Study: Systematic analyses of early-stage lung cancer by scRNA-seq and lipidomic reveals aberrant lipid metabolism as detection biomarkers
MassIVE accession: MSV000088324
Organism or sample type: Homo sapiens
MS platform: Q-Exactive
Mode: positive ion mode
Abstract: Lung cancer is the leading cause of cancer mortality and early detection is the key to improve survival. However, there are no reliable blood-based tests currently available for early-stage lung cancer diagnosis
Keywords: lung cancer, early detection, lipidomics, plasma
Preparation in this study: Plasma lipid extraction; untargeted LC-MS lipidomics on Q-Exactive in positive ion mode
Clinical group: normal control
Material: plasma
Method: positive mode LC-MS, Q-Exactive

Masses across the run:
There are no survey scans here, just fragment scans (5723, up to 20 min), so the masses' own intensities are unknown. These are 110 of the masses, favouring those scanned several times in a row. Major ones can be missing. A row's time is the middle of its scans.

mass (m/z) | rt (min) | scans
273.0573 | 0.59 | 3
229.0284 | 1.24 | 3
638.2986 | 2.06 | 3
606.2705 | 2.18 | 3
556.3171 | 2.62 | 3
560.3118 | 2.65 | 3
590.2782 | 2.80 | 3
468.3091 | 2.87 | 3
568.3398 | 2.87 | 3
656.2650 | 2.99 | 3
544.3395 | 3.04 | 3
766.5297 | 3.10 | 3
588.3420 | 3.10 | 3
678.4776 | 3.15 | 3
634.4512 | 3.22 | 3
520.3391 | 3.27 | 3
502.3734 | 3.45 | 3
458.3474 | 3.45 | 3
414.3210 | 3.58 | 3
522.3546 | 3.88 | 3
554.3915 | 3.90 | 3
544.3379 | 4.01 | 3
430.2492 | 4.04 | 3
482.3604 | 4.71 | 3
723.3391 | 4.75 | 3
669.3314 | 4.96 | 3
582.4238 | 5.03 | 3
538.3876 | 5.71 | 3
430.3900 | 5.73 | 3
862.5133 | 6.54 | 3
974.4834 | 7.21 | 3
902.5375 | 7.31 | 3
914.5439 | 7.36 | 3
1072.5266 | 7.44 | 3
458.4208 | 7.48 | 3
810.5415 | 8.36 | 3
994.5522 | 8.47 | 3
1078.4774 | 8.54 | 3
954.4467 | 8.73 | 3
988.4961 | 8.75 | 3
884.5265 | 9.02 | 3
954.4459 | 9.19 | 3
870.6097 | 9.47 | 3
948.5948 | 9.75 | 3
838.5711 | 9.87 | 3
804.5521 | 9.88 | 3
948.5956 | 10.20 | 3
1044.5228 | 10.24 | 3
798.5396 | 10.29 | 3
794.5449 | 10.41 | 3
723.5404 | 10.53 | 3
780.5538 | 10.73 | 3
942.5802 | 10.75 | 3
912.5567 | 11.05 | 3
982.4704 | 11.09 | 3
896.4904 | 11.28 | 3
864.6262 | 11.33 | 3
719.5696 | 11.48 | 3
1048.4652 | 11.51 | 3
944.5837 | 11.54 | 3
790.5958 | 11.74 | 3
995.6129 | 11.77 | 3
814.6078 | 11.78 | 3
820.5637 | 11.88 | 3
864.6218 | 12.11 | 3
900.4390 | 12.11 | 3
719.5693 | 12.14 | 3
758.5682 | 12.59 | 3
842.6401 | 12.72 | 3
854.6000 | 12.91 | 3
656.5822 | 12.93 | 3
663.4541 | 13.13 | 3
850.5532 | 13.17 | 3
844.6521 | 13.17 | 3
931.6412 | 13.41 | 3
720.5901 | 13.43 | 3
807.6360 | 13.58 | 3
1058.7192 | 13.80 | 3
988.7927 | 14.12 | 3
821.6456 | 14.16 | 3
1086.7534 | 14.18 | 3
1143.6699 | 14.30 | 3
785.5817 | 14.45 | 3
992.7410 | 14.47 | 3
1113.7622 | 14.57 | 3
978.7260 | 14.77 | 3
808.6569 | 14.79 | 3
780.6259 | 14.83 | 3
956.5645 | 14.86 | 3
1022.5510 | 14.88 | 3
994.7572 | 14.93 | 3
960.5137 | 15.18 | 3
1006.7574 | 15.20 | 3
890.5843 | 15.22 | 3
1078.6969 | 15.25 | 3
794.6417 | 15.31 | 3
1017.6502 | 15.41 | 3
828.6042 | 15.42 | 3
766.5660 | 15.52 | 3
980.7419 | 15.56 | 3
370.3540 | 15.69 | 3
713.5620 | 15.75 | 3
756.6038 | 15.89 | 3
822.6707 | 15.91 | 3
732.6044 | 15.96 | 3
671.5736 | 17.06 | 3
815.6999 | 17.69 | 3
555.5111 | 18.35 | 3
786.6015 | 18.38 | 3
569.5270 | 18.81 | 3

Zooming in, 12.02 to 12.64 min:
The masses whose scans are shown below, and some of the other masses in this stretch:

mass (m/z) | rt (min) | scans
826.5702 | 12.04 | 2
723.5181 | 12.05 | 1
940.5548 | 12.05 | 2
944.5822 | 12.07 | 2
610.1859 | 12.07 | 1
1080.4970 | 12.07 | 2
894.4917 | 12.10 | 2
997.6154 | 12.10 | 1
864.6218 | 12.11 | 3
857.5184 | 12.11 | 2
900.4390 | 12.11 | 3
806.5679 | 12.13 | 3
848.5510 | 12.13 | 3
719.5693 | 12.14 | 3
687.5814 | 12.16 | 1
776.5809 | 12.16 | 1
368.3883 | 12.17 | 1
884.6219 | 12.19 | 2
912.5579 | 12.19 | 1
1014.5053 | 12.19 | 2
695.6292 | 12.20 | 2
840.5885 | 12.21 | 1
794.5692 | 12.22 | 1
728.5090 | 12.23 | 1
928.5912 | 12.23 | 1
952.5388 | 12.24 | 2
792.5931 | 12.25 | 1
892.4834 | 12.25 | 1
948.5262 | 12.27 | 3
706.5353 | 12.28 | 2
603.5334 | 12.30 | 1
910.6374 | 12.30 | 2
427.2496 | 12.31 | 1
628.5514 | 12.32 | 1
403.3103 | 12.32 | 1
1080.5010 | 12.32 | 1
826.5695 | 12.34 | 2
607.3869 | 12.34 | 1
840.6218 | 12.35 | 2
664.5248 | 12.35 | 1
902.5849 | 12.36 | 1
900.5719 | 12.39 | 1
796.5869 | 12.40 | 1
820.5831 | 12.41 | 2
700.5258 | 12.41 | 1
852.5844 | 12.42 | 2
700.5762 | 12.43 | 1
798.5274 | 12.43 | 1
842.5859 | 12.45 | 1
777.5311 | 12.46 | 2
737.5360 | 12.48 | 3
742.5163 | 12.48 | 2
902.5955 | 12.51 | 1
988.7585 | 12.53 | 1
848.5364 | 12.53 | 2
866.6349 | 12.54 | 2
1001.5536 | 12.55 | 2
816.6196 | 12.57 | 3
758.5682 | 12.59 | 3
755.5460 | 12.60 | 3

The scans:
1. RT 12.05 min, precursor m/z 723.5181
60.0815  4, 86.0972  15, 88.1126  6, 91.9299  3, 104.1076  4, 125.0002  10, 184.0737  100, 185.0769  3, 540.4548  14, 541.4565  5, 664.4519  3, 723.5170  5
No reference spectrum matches. No confident formula. Low-mass fragments fit 88.1126 C5H14N+, 86.0972 C5H12N+.

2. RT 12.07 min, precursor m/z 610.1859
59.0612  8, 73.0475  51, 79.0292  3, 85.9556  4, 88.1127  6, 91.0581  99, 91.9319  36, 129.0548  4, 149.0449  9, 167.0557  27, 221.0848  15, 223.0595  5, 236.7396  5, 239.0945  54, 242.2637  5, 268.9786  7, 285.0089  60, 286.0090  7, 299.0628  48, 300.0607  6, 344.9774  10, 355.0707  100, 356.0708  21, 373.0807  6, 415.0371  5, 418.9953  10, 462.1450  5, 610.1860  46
Reads as siloxane background ion. Confidence 0.95.

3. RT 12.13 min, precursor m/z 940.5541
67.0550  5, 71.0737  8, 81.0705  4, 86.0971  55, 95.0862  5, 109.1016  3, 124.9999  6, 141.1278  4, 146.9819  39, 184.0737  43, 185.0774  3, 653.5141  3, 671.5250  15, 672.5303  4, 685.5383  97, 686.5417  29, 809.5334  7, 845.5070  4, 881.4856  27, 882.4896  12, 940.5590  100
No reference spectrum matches. No confident formula. Precursor loses C3H9N to 881.4856. Low-mass fragments fit 95.0862 C7H11+, 86.0971 C5H12N+, 67.0550 C5H7+.

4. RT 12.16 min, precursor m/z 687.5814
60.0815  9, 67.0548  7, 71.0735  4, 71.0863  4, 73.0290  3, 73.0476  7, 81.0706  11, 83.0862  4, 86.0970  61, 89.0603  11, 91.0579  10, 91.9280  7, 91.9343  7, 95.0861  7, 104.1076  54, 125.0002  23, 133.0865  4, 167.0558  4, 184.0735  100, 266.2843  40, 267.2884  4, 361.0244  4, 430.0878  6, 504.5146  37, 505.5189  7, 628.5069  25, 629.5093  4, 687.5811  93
Best ion formula, uncertain: C39H80N2O5P+. Confidence 0.70.
Assigned peaks:
- 60.0815 = C3H10N+
- 67.0548 = C5H7+
- 71.0863 = C5H11+
- 81.0706 = C6H9+
- 86.0970 = C5H12N+
- 95.0861 = C7H11+
- 104.1076 = C5H14NO+
- 125.0002 = C2H6O4P+
- 266.2843 = C18H36N+
- 504.5146 = C34H66NO+
- 628.5069 = C36H71NO5P+
- 687.5811 = precursor

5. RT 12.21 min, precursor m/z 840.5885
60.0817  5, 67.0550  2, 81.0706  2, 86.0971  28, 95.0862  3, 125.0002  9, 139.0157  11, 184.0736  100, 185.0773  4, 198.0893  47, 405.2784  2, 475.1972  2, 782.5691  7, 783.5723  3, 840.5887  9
Best ion formula, uncertain: C45H83N3O9P+. Confidence 0.61.
Assigned peaks:
- 60.0817 = C3H10N+
- 86.0971 = C5H12N+
- 125.0002 = C2H6O4P+
- 139.0157 = C3H8O4P+
- 782.5691 = C44H81NO8P+
- 840.5887 = precursor

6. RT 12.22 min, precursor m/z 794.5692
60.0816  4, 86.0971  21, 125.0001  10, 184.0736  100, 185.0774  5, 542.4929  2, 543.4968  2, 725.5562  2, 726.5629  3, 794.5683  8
Best ion formula, uncertain: C45H81NO8P+. Confidence 0.62.
Assigned peaks:
- 86.0971 = C5H12N+
- 125.0001 = C2H6O4P+
- 794.5683 = precursor

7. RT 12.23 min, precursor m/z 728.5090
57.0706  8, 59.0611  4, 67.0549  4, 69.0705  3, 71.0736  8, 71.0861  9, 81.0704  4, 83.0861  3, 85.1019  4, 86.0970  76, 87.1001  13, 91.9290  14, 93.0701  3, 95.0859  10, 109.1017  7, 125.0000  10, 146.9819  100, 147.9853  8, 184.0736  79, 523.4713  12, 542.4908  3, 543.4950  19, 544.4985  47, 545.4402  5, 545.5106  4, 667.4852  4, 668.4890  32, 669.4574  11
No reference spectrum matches. No confident formula. Precursor loses C2H4O2 to 668.4890. Low-mass fragments fit 109.1017 C8H13+, 95.0859 C7H11+, 86.0970 C5H12N+, 71.0861 C5H11+, 57.0706 C4H9+.

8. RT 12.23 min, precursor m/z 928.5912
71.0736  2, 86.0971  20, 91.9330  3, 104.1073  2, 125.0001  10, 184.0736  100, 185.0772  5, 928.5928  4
Best ion formula, uncertain: C49H87NO13P+. Another ion of the same compound would help confirm this. Confidence 0.56.
Assigned peaks:
- 86.0971 = C5H12N+
- 125.0001 = C2H6O4P+
- 928.5928 = precursor

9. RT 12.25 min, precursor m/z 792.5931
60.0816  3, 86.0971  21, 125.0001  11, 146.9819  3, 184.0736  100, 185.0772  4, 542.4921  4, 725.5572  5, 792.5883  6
Likely the lipid PC O-38:6 (C46H82NO7P, [M+H]+). Confidence 0.89.
Assigned peaks:
- 86.0971 = C5H12N+
- 125.0001 = C2H6O4P+
- 792.5883 = precursor

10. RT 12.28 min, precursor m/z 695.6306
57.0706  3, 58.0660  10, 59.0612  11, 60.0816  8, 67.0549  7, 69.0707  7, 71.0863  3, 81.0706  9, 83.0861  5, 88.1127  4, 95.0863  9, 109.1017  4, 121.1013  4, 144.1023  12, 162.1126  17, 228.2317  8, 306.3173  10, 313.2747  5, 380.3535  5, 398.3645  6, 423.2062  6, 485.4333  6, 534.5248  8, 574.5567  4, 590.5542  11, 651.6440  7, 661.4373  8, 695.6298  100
Best ion formula, uncertain: C42H83N2O5+. Confidence 0.76.
Assigned peaks:
- 57.0706 = C4H9+
- 58.0660 = C3H8N+
- 59.0612 = C2H7N2+
- 60.0816 = C3H10N+
- 67.0549 = C5H7+
- 69.0707 = C5H9+
- 71.0863 = C5H11+
- 81.0706 = C6H9+
- 83.0861 = C6H11+
- 88.1127 = C5H14N+
- 95.0863 = C7H11+
- 109.1017 = C8H13+
- 121.1013 = C9H13+
- 144.1023 = C7H14NO2+
- 162.1126 = C7H16NO3+
- 228.2317 = C14H30NO+
- 306.3173 = C21H40N+
- 313.2747 = C19H37O3+
- 380.3535 = C24H46NO2+
- 398.3645 = C24H48NO3+
- 485.4333 = C28H57N2O4+
- 534.5248 = C35H68NO2+
- 574.5567 = C38H72NO2+
- 590.5542 = C38H72NO3+
- 651.6440 = C41H83N2O3+
- 695.6298 = precursor

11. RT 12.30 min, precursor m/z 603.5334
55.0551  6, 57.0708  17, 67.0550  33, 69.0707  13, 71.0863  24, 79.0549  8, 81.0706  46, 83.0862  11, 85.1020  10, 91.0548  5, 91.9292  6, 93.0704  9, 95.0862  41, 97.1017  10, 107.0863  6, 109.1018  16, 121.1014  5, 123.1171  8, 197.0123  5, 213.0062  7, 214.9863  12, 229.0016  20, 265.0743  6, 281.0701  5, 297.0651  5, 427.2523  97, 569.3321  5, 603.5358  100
Best ion formula, uncertain: C39H71O4+. Confidence 0.81.
Assigned peaks:
- 55.0551 = C4H7+
- 57.0708 = C4H9+
- 67.0550 = C5H7+
- 69.0707 = C5H9+
- 71.0863 = C5H11+
- 79.0549 = C6H7+
- 81.0706 = C6H9+
- 83.0862 = C6H11+
- 85.1020 = C6H13+
- 91.0548 = C7H7+
- 93.0704 = C7H9+
- 95.0862 = C7H11+
- 97.1017 = C7H13+
- 107.0863 = C8H11+
- 109.1018 = C8H13+
- 121.1014 = C9H13+
- 123.1171 = C9H15+
- 603.5358 = precursor

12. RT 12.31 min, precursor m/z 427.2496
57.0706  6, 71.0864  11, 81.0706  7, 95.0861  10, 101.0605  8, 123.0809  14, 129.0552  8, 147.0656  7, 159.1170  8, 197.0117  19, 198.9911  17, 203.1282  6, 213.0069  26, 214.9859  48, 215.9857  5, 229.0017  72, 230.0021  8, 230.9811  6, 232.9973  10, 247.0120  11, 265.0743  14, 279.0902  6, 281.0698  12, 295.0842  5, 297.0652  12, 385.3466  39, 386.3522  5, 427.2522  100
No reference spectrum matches. No confident formula. Low-mass fragments fit 159.1170 C12H15+, 95.0861 C7H11+, 81.0706 C6H9+, 71.0864 C5H11+, 57.0706 C4H9+.

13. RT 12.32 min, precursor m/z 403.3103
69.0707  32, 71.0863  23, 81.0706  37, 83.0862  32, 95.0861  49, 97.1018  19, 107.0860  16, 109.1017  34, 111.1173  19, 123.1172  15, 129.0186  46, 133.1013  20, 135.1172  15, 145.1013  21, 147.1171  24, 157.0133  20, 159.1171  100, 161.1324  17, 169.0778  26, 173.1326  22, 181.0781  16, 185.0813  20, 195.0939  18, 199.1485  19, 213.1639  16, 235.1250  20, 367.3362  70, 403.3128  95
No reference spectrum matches. No confident formula. Precursor loses HCl to 367.3362. Low-mass fragments fit 159.1171 C12H15+, 147.1171 C11H15+, 145.1013 C11H13+, 135.1172 C10H15+, 133.1013 C10H13+, 123.1172 C9H15+, 111.1173 C8H15+, 109.1017 C8H13+, 107.0860 C8H11+, 97.1018 C7H13+, 95.0861 C7H11+, 83.0862 C6H11+, 81.0706 C6H9+, 71.0863 C5H11+, 69.0707 C5H9+.

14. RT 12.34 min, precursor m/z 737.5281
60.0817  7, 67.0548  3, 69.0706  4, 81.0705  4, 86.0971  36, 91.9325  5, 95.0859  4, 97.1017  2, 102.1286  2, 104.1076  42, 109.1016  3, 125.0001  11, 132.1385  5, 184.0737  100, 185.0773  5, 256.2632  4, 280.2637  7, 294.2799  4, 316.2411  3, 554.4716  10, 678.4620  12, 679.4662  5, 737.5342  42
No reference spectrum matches. No confident formula. Low-mass fragments fit 132.1385 C7H18NO+, 104.1076 C5H14NO+, 86.0971 C5H12N+, 60.0817 C3H10N+. Often a marker: 104.1076 (choline); isomers are possible.

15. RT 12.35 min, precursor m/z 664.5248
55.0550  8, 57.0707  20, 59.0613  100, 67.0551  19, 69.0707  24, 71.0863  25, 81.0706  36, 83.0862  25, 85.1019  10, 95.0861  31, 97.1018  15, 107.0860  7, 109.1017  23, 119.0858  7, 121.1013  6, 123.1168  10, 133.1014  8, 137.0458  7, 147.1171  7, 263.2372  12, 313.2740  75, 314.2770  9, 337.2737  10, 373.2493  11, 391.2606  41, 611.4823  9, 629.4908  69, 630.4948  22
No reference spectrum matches. Ranked ion formulas (unconfirmed): C38H70N3O6+ 0.16. Precursor loses H2O + NH3 to 629.4908. Low-mass fragments fit 147.1171 C11H15+, 133.1014 C10H13+, 123.1168 C9H15+, 121.1013 C9H13+, 119.0858 C9H11+, 109.1017 C8H13+, 107.0860 C8H11+, 97.1018 C7H13+, 95.0861 C7H11+, 85.1019 C6H13+, 83.0862 C6H11+, 81.0706 C6H9+, 71.0863 C5H11+, 69.0707 C5H9+, 67.0551 C5H7+, 59.0613 C2H7N2+, 57.0707 C4H9+, 55.0550 C4H7+.

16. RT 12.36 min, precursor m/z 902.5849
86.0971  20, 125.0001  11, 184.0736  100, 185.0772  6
Best ion formula, uncertain: C49H86NNaO10P+. Another ion of the same compound would help confirm this. Confidence 0.67.
Assigned peaks:
- 86.0971 = C5H12N+

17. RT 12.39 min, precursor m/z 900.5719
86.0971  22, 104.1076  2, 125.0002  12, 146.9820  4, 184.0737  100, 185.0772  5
Best ion formula, uncertain: C49H84NNaO10P+. Another ion of the same compound would help confirm this. Confidence 0.85.
Assigned peaks:
- 86.0971 = C5H12N+

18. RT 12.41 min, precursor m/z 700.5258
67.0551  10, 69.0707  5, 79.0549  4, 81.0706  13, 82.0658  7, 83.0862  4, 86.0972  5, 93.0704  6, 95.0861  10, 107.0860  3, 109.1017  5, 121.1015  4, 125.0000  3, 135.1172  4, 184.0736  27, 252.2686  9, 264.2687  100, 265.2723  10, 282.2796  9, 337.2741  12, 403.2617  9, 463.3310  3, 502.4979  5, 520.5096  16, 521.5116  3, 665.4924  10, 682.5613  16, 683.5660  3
Best ion formula, uncertain: C39H75NO7P+. Confidence 0.59. Likely class: Glycerophospholipids.
Assigned peaks:
- 67.0551 = C5H7+
- 69.0707 = C5H9+
- 79.0549 = C6H7+
- 81.0706 = C6H9+
- 82.0658 = C5H8N+
- 83.0862 = C6H11+
- 86.0972 = C5H12N+
- 93.0704 = C7H9+
- 95.0861 = C7H11+
- 109.1017 = C8H13+
- 121.1015 = C9H13+
- 252.2686 = C17H34N+
- 264.2687 = C18H34N+
- 282.2796 = C18H36NO+
- 337.2741 = C21H37O3+
- 403.2617 = C21H40O5P+
- 502.4979 = C34H64NO+
- 520.5096 = C34H66NO2+
- 665.4924 = C39H70O6P+

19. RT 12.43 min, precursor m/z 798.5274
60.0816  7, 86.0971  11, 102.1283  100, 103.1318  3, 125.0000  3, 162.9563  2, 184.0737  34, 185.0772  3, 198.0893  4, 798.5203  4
Best ion formula, uncertain: C41H78NNaO10P+. Another ion of the same compound would help confirm this. Confidence 0.73.
Assigned peaks:
- 60.0816 = C3H10N+
- 86.0971 = C5H12N+
- 102.1283 = C6H16N+
- 798.5203 = precursor

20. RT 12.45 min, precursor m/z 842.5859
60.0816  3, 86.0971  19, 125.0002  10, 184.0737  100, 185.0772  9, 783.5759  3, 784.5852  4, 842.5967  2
Tentatively the lipid PC 38:4;O2 (C46H84NO10P, [M+H]+). Confidence 0.68.
Assigned peaks:
- 86.0971 = C5H12N+
- 125.0002 = C2H6O4P+
- 784.5852 = C44H83NO8P+
- 842.5967 = precursor

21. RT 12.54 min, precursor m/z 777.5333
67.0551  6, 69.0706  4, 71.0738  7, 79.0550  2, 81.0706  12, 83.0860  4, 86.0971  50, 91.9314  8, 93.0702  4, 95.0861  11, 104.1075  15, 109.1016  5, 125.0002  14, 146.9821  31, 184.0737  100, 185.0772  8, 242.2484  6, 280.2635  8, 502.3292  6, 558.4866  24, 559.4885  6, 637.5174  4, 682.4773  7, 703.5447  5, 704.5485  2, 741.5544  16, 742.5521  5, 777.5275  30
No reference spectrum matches. No confident formula. Low-mass fragments fit 104.1075 C5H14NO+, 95.0861 C7H11+, 86.0971 C5H12N+, 81.0706 C6H9+, 67.0551 C5H7+.

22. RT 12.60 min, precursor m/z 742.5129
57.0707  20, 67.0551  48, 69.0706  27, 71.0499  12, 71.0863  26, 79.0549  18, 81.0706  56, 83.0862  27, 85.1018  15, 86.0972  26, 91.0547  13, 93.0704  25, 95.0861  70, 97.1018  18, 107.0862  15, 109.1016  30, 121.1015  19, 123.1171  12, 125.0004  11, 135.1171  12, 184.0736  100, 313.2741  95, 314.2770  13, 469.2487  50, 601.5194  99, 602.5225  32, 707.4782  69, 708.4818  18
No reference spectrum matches. No confident formula. Precursor loses H2O + NH3 to 707.4782. Low-mass fragments fit 135.1171 C10H15+, 123.1171 C9H15+, 121.1015 C9H13+, 109.1016 C8H13+, 107.0862 C8H11+, 97.1018 C7H13+, 95.0861 C7H11+, 93.0704 C7H9+, 91.0547 C7H7+, 86.0972 C5H12N+, 85.1018 C6H13+, 83.0862 C6H11+, 81.0706 C6H9+, 79.0549 C6H7+, 71.0863 C5H11+, 71.0499 C4H7O+, 69.0706 C5H9+, 67.0551 C5H7+, 57.0707 C4H9+.

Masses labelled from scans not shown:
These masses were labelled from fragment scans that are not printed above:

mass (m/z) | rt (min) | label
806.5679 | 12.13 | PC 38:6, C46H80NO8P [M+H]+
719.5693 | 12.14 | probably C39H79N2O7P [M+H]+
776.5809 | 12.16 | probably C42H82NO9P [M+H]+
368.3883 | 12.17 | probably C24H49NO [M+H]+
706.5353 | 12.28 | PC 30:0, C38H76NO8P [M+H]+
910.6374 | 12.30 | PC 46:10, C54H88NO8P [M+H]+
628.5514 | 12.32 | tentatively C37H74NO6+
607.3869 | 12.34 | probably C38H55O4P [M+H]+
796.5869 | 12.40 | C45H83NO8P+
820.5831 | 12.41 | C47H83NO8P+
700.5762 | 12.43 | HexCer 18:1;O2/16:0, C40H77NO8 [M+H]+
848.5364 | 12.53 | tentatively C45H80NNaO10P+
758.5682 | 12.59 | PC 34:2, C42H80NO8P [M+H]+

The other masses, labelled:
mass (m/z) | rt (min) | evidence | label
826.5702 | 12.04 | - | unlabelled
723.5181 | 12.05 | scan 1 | unlabelled
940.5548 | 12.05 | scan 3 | unlabelled
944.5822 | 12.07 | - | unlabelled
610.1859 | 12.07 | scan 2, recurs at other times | probably a siloxane background ion (perhaps background, or a peak's tail)
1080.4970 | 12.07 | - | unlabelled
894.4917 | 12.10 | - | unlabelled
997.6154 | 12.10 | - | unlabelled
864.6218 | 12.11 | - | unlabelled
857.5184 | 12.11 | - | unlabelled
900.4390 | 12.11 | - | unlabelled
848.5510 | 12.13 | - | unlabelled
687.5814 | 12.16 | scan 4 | tentatively C39H80N2O5P+
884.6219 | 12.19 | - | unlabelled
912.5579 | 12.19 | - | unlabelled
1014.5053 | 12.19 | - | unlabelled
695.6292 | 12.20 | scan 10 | tentatively C42H83N2O5+
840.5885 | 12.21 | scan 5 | tentatively C45H83N3O9P+
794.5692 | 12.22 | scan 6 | tentatively C45H81NO8P+
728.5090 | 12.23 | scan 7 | unlabelled
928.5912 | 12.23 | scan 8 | tentatively C49H87NO13P+
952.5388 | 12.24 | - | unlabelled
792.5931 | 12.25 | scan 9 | likely PC O-38:6, C46H82NO7P [M+H]+
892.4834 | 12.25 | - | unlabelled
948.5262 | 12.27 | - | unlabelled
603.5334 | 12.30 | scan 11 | tentatively C39H71O4+
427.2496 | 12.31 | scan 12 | unlabelled
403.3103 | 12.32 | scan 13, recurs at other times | unlabelled (perhaps background, or a peak's tail)
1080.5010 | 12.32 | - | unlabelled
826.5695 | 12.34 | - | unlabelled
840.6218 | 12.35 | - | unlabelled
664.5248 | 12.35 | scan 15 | unlabelled
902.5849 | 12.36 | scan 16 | tentatively C49H86NNaO10P+
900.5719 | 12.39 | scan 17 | tentatively C49H84NNaO10P+
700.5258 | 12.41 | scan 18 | tentatively C39H75NO7P+
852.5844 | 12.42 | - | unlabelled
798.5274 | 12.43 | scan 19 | tentatively C41H78NNaO10P+
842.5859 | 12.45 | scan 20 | tentatively PC 38:4;O2, C46H84NO10P [M+H]+
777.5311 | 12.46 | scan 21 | unlabelled
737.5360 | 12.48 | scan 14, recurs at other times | unlabelled (perhaps background, or a peak's tail)
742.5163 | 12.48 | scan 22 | unlabelled
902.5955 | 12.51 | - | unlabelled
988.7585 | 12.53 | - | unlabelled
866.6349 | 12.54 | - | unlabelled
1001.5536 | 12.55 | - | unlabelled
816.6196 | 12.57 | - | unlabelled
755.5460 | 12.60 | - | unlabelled